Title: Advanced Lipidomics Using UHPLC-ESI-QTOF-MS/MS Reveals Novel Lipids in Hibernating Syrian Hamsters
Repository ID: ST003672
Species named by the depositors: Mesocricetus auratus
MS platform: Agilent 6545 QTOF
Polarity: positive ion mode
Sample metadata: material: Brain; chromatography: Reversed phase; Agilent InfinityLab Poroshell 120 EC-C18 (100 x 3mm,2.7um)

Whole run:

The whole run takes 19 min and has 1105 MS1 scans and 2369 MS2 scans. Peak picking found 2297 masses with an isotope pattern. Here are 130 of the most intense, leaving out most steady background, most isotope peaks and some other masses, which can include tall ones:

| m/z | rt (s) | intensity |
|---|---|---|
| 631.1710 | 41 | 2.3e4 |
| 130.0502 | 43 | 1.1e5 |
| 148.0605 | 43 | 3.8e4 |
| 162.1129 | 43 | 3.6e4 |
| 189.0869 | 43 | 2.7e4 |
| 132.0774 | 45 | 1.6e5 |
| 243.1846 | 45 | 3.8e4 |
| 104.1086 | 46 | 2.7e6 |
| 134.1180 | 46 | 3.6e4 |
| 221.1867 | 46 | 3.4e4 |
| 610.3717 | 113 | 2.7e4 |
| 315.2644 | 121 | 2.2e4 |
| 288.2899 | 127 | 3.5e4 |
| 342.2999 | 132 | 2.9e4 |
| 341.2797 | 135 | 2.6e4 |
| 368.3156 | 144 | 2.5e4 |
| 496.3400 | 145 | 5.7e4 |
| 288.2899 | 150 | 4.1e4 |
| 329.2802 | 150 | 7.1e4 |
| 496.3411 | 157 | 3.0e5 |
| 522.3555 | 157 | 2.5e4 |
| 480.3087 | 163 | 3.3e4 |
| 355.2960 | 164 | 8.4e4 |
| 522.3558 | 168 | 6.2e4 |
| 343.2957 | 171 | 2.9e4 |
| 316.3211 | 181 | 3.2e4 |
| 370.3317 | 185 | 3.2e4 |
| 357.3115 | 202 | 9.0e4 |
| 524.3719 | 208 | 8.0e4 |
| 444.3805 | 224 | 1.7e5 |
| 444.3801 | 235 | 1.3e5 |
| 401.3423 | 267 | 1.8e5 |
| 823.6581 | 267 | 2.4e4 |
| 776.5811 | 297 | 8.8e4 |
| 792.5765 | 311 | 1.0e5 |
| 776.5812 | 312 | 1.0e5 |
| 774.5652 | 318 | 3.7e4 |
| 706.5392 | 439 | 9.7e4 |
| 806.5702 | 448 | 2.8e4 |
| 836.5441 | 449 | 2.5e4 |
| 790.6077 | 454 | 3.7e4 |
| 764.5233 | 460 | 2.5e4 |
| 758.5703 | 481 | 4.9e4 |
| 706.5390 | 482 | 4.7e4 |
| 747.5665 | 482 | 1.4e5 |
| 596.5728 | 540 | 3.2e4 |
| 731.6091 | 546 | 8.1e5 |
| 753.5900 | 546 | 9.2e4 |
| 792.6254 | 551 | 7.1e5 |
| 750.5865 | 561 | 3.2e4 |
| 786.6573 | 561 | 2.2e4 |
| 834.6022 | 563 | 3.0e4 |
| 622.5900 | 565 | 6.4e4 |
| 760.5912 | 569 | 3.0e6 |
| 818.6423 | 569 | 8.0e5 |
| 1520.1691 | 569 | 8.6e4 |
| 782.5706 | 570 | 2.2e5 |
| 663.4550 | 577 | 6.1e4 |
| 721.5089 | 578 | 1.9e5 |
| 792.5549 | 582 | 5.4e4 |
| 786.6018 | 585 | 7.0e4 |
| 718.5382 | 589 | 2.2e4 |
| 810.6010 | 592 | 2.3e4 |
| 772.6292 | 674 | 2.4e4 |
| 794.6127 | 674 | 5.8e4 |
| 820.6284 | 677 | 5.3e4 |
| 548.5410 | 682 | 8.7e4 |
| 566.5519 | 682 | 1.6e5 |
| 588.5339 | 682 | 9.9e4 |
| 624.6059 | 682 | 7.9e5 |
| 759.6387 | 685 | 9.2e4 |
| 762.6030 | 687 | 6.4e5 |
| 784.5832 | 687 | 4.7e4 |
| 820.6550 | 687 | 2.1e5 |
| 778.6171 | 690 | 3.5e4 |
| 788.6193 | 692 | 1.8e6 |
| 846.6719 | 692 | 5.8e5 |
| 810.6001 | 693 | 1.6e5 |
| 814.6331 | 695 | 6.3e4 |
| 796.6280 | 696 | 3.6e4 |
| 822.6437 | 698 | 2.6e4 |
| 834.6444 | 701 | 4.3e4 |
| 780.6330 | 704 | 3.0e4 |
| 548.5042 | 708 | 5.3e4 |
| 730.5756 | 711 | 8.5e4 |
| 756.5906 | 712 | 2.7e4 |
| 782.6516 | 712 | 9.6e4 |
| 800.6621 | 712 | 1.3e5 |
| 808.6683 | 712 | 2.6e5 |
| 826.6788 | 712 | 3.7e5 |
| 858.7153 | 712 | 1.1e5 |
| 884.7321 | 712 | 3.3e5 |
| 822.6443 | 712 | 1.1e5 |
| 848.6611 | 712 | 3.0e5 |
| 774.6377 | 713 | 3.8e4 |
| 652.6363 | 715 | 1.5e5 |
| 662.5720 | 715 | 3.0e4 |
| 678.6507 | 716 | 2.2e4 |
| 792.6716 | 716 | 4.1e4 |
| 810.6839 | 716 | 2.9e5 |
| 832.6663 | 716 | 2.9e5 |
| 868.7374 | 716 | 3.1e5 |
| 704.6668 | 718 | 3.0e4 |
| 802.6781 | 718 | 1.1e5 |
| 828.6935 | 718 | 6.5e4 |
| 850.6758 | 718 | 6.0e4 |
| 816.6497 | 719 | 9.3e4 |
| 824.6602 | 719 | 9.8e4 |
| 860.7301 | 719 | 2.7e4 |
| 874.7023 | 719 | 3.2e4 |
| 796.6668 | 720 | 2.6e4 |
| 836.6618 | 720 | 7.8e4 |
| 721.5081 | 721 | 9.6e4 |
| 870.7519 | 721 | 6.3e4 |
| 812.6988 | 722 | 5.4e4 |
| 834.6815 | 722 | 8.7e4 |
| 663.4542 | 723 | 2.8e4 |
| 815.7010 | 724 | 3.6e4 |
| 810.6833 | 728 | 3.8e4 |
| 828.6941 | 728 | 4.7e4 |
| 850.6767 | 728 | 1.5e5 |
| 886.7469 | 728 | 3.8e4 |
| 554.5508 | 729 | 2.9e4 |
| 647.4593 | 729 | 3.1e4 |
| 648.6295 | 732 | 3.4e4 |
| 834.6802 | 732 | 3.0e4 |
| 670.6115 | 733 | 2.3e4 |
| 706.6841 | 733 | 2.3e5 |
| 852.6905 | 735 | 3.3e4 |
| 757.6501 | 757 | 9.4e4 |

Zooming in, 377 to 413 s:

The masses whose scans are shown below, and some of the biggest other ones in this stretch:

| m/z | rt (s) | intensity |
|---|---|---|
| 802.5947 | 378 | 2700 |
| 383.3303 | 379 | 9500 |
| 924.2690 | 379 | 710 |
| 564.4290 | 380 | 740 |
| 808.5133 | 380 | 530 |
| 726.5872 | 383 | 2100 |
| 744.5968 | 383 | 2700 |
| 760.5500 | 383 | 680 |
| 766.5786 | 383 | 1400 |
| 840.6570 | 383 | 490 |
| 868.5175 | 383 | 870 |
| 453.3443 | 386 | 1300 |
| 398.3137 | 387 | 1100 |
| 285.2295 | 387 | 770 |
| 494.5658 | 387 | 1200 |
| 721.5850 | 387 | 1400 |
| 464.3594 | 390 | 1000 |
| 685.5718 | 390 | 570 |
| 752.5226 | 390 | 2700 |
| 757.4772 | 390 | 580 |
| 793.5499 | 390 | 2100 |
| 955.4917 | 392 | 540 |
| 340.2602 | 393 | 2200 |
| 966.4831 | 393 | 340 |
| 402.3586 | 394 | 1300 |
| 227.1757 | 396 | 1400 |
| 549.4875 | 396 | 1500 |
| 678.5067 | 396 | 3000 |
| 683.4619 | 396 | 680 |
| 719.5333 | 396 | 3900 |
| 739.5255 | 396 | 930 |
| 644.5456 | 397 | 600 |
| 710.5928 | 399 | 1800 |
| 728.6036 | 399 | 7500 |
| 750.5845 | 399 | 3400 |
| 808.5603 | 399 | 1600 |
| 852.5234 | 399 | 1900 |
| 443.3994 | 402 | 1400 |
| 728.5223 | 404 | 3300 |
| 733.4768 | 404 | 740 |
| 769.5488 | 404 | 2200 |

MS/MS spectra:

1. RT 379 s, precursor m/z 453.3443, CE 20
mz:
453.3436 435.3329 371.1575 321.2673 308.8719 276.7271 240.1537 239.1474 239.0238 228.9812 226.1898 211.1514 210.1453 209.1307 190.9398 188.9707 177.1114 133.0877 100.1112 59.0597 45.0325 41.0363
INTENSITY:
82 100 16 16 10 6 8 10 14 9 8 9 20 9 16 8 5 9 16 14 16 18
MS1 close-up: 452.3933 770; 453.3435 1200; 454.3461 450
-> Formula candidates: C24H45N4O4+, score 0.34. Precursor loses H2O to 435.3329. Small ions: 59.0597 C2H7N2+.

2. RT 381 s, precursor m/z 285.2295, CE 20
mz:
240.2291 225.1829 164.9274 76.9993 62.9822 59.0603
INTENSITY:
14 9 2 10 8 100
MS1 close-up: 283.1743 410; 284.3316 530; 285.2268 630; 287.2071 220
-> Formula candidates: C14H29N4O2+, score 0.12. Small ions: 59.0603 C2H7N2+.

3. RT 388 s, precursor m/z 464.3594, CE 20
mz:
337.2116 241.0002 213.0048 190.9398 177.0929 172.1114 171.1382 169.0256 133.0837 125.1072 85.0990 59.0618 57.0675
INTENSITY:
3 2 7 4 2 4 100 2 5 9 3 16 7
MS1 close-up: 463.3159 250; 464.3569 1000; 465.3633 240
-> Best ion formula, uncertain: C24H50NO7+. This spectrum alone may not be enough to confirm it.
Fragment ions: 171.1382 C10H19O2+
Chance of each structure for C24H46O7 [M+NH4]+: Tetraethylene glycol di(2-ethylhexanoate), CCCCC(CC)C(=O)OCCOCCOCCOCCOC(=O)C(CC)CCCC 48%; 2-[2-[2-(2-octanoyloxyethoxy)ethoxy]ethoxy]ethyl octanoate, CCCCCCCC(=O)OCCOCCOCCOCCOC(=O)CCCCCCC 3%; none of these 49%

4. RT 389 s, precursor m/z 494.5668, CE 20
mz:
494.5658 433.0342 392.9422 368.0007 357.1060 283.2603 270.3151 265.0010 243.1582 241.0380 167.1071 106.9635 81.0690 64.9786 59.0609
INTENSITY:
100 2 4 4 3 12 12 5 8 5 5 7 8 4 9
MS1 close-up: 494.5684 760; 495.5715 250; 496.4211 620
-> Best ion formula, uncertain: C34H72N+.

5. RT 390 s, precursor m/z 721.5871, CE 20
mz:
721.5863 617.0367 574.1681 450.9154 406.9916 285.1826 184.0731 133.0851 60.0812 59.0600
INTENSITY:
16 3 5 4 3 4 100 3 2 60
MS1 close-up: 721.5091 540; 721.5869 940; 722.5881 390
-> Best ion formula, uncertain: C39H82N2O7P+.
Fragment ions: 721.5863 C39H82N2O7P+ (precursor); 184.0731 C5H15NO4P+; 59.0600 C2H7N2+

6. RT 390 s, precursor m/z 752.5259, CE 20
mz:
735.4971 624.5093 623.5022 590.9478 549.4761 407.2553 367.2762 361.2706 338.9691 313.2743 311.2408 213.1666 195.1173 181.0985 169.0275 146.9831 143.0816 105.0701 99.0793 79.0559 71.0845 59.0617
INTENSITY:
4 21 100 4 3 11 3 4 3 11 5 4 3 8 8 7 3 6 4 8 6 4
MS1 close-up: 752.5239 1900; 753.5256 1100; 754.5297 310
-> Best ion formula, uncertain: C42H75NO8P+.
Fragment ions: 624.5093 C37H71NO4P+ (C5H4O4 lost); 407.2553 C20H40O6P+; 313.2743 C19H37O3+; 181.0985 C7H18O3P+; 146.9831 C4H4O4P+; 105.0701 C8H9+; 71.0845 C5H11+

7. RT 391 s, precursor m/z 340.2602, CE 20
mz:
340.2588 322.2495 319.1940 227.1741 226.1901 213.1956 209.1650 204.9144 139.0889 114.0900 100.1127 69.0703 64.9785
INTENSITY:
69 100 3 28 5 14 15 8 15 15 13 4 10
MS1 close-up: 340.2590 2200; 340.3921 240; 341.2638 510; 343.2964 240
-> C18H34N3O3+; most likely C18H33N3O3 as [M+H]+. No structure assigned.
Fragment ions: 340.2588 C18H34N3O3+ (precursor); 322.2495 C18H32N3O2+ (H2O lost); 213.1956 C12H25N2O+ (C6H9NO2 lost); 209.1650 C12H21N2O+ (C6H13NO2 lost); 100.1127 C6H14N+
Chance of each structure for C18H33N3O3 [M+H]+: O=C1CCCCCNC(=O)CCCCCNC(=O)CCCCCN1 20%; O=C1CCCCCNC(=O)CCCCC(=O)NCCCCCCN1 (in silico) 15%; none of these 65%

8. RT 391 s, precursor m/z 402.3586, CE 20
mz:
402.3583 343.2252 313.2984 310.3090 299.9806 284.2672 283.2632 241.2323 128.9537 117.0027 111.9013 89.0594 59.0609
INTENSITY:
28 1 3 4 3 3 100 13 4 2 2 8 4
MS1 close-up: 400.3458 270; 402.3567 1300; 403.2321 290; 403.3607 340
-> Best ion formula, uncertain: C23H48NO4+. A better scan would help confirm this.
Fragment ions: 402.3583 C23H48NO4+ (precursor); 310.3090 C20H40NO+ (C3H8O3 lost); 283.2632 C18H35O2+ (C5H13NO2 lost)
Chance of each structure: 2-hexadecanoyloxyethyl-bis(2-hydroxyethyl)-methylazanium, CCCCCCCCCCCCCCCC(=O)OCC[N+](C)(CCO)CCO as [M]+ 7%; CCCCCCCCCCCCCCCC(=O)OCCN(C)CCOCCO as [M+H]+ (in silico) 5%; none of these 88%

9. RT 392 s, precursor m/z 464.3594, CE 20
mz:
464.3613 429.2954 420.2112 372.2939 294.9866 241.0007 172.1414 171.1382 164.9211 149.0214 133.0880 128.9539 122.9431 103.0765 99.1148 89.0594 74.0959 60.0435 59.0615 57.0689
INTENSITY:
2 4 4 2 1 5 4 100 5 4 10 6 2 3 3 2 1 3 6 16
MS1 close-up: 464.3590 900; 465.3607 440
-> Best ion formula, uncertain: C24H50NO7+. This spectrum alone may not be enough to confirm it.
Fragment ions: 464.3613 C24H50NO7+ (precursor); 171.1382 C10H19O2+; 57.0689 C4H9+
Chance of each structure for C24H46O7 [M+NH4]+: Tetraethylene glycol di(2-ethylhexanoate), CCCCC(CC)C(=O)OCCOCCOCCOCCOC(=O)C(CC)CCCC 48%; 2-[2-[2-(2-octanoyloxyethoxy)ethoxy]ethoxy]ethyl octanoate, CCCCCCCC(=O)OCCOCCOCCOCCOC(=O)CCCCCCC 3%; none of these 49%

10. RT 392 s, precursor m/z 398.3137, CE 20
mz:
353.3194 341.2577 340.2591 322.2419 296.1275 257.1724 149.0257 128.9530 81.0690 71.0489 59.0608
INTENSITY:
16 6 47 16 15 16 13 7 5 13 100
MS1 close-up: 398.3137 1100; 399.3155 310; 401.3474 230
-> Formula candidates: C20H40N5O3+, score 0.36. Small ions: 71.0489 C4H7O+, 59.0608 C2H7N2+.

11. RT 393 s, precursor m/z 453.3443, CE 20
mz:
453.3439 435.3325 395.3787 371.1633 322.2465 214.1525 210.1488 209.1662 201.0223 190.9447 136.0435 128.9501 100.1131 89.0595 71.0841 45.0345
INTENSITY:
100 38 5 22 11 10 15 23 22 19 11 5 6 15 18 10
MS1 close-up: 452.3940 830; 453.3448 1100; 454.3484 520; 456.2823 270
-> Best ion formula, uncertain: C24H45N4O4+. This spectrum alone may not be enough to confirm it.

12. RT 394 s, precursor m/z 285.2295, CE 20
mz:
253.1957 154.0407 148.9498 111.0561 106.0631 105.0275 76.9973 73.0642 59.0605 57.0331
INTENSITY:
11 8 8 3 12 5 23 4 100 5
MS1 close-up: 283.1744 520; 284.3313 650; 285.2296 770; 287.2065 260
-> Formula candidates: C14H29N4O2+, score 0.10. Small ions: 59.0605 C2H7N2+, 57.0331 C3H5O+.

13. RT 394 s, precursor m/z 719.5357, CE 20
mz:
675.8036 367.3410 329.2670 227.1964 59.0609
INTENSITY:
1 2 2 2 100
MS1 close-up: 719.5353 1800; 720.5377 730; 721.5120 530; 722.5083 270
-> Best ion formula, uncertain: C38H76N2O8P+. This ion alone may not settle the call.
Fragment ions: 59.0609 C2H7N2+

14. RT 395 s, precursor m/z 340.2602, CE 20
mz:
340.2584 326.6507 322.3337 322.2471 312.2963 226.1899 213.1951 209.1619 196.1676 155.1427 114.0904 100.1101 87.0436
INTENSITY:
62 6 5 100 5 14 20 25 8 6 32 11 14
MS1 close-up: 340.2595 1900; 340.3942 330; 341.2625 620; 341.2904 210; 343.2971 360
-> Best ion formula, uncertain: C18H34N3O3+. This spectrum alone may not be enough to confirm it.

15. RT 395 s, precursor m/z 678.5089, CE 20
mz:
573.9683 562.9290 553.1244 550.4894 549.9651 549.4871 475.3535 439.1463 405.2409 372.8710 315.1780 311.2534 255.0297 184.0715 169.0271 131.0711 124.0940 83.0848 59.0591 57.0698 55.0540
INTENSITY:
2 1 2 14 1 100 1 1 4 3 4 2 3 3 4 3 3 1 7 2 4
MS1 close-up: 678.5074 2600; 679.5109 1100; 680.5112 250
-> C36H73NO8P+; most likely C36H69O8P as [M+NH4]+. No structure assigned.
Fragment ions: 549.4871 C35H65O4+

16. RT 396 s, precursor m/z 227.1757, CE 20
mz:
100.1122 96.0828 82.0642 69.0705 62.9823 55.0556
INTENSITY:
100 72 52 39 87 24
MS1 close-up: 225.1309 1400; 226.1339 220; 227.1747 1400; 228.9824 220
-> Best ion formula, uncertain: C12H23N2O2+.
Fragment ions: 100.1122 C6H14N+ (C6H9NO2 lost); 82.0642 C5H8N+ (C7H15NO2 lost); 69.0705 C5H9+ (C7H14N2O2 lost)

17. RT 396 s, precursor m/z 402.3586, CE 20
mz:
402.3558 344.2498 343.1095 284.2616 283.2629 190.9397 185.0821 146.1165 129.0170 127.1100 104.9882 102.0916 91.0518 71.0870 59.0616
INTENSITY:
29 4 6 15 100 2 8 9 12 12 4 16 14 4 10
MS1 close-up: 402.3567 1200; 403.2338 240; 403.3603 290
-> Best ion formula, uncertain: C23H48NO4+.
Fragment ions: 402.3558 C23H48NO4+ (precursor); 283.2629 C18H35O2+ (C5H13NO2 lost); 146.1165 C7H16NO2+; 102.0916 C5H12NO+
Chance of each structure: 2-hexadecanoyloxyethyl-bis(2-hydroxyethyl)-methylazanium, CCCCCCCCCCCCCCCC(=O)OCC[N+](C)(CCO)CCO as [M]+ 11%; CCCCCCCCCCCCCCCC(=O)OCCN(C)CCOCCO as [M+H]+ (in silico) 8%; none of these 81%

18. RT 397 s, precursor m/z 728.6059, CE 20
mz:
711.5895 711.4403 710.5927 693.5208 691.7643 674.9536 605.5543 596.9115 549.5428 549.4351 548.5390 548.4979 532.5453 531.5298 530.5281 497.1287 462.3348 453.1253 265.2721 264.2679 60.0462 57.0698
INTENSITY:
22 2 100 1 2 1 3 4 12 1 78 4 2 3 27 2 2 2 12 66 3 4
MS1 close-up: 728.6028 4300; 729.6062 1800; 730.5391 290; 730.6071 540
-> Fragments are those of a hexosylceramide. Mass fits HexCer 18:1;O2/18:0, C42H81NO8, as [M+H]+.
Fragment ions: 710.5927 C42H80NO7+ (H2O lost); 548.5390 C36H70NO2+ (C6H12O6 lost); 530.5281 C36H68NO+ (C6H14O7 lost); 264.2679 C18H34N+; 57.0698 C4H9+

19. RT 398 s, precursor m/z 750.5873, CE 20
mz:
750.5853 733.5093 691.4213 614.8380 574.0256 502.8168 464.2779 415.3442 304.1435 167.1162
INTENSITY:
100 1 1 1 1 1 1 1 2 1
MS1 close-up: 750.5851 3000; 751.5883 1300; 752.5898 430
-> Comes out with scan 18, and the two masses fit one molecule, C42H81NO8, as [M+H]+ there and [M+Na]+ here. So this ion is probably C42H81NNaO8+.

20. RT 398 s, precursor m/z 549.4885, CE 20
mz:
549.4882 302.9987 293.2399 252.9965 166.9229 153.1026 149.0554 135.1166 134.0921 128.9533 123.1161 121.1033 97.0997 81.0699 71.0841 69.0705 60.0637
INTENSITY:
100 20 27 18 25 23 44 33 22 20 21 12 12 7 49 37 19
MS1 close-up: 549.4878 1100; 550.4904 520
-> Small ions: 153.1026 C8H13N2O+, 135.1166 C10H15+, 81.0699 C6H9+.

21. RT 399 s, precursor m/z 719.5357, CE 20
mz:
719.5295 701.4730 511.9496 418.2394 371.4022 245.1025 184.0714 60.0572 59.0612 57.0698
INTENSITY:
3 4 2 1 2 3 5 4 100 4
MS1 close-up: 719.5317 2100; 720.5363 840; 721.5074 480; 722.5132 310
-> Best ion formula, uncertain: C38H76N2O8P+. This ion alone may not settle the call.
Fragment ions: 719.5295 C38H76N2O8P+ (precursor); 59.0612 C2H7N2+; 57.0698 C4H9+

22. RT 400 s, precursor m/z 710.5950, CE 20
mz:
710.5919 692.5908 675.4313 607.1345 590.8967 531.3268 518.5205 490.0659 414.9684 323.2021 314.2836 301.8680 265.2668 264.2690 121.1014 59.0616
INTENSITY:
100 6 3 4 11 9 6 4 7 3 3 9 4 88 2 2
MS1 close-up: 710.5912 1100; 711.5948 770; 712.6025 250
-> Appears at about the same time as scan 18, and together they fit one molecule, C42H81NO8, as [M+H]+ there and [M+H-H2O]+ here. That would make the ion C42H80NO7+.
Fragment ions: 710.5919 C42H80NO7+ (precursor); 264.2690 C18H34N+

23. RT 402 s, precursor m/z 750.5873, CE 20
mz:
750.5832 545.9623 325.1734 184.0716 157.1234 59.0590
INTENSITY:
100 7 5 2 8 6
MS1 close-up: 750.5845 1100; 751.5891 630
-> Appears at about the same time as scan 18, and the two masses fit one molecule, C42H81NO8, as [M+H]+ there and [M+Na]+ here. That would make the ion C42H81NNaO8+.

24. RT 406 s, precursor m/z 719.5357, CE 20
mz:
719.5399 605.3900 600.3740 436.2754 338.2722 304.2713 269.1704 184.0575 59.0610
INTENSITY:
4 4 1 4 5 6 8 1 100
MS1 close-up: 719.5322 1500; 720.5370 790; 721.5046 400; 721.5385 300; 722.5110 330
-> Best ion formula, uncertain: C38H76N2O8P+. This ion alone may not settle the call.
Fragment ions: 719.5399 C38H76N2O8P+ (precursor); 59.0610 C2H7N2+

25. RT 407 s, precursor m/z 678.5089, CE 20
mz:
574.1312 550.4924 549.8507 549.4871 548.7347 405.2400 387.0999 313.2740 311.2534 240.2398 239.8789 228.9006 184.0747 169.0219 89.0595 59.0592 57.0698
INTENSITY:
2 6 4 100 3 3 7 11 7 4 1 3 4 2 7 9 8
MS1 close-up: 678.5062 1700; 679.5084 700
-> C36H73NO8P+; most likely C36H69O8P as [M+NH4]+. No structure assigned. Class: Glycerophospholipids.
Fragment ions: 549.4871 C35H65O4+; 313.2740 C19H37O3+; 57.0698 C4H9+

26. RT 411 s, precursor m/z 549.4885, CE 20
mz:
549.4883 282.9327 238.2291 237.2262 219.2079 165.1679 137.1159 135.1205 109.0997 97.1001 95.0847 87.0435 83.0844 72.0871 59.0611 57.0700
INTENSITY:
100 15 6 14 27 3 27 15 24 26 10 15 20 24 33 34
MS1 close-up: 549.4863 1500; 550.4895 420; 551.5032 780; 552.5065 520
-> Small ions: 87.0435 C4H7O2+, 57.0700 C4H9+.

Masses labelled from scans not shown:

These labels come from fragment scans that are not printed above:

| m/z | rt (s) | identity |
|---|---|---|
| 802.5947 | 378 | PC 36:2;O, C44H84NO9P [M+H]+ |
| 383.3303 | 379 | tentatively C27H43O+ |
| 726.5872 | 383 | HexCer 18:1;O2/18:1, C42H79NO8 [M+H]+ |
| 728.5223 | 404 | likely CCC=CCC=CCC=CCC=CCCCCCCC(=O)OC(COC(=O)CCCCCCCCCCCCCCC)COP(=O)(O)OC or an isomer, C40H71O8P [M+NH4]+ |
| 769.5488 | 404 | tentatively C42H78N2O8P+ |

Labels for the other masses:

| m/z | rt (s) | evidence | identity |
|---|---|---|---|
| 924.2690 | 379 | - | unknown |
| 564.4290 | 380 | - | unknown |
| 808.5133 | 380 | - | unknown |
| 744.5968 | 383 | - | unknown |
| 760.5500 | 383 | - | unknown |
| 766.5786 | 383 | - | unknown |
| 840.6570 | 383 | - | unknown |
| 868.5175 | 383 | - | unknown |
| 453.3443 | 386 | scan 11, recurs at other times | tentatively C24H45N4O4+ (perhaps background, or a peak's tail) |
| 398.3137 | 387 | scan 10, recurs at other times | unknown (perhaps background, or a peak's tail) |
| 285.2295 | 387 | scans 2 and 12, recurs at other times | unknown (perhaps background, or a peak's tail) |
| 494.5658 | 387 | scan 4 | tentatively C34H72N+ |
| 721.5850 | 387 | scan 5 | tentatively C39H82N2O7P+ |
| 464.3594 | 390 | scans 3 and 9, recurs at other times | tentatively C24H50NO7+ (perhaps background, or a peak's tail) |
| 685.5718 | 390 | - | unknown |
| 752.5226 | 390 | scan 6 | tentatively C42H75NO8P+ |
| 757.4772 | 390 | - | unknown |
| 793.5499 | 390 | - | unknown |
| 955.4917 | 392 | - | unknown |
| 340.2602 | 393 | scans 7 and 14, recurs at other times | probably C18H33N3O3 [M+H]+ (perhaps background, or a peak's tail) |
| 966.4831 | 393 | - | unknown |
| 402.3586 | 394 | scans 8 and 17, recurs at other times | tentatively C23H48NO4+ (perhaps background, or a peak's tail) |
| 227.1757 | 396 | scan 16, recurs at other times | tentatively C12H23N2O2+ (perhaps background, or a peak's tail) |
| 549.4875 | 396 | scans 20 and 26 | unknown |
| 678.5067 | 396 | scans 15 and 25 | probably C36H69O8P [M+NH4]+ |
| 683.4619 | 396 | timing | probably [M+Na]+ of the molecule that gives 678.5067 (C36H69O8P) |
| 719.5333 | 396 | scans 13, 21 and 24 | tentatively C38H76N2O8P+ |
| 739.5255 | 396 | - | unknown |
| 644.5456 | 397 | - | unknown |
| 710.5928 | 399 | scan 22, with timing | probably [M+H-H2O]+ of the molecule that gives 728.6036 (HexCer 18:1;O2/18:0) |
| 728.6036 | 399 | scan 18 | HexCer 18:1;O2/18:0, C42H81NO8 [M+H]+ |
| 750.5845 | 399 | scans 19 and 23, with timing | probably [M+Na]+ of the molecule that gives 728.6036 (HexCer 18:1;O2/18:0) |
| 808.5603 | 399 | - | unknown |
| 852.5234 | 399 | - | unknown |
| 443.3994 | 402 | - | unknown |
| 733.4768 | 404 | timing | probably [M+Na]+ of the molecule that gives 728.5223 (C40H71O8P) |

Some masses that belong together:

- At 396 s, 2 masses probably come from one molecule, C36H69O8P: 678.5067 [M+NH4]+ and 683.4619 [M+Na]+.
- At 399 s, 3 masses probably come from one molecule, HexCer 18:1;O2/18:0 (C42H81NO8): 728.6036 [M+H]+, 750.5845 [M+Na]+ and 710.5928 [M+H-H2O]+.
- At 404 s, 2 masses probably come from one molecule, likely CCC=CCC=CCC=CCC=CCCCCCCC(=O)OC(COC(=O)CCCCCCCCCCCCCCC)COP(=O)(O)OC or an isomer (C40H71O8P): 728.5223 [M+NH4]+ and 733.4768 [M+Na]+.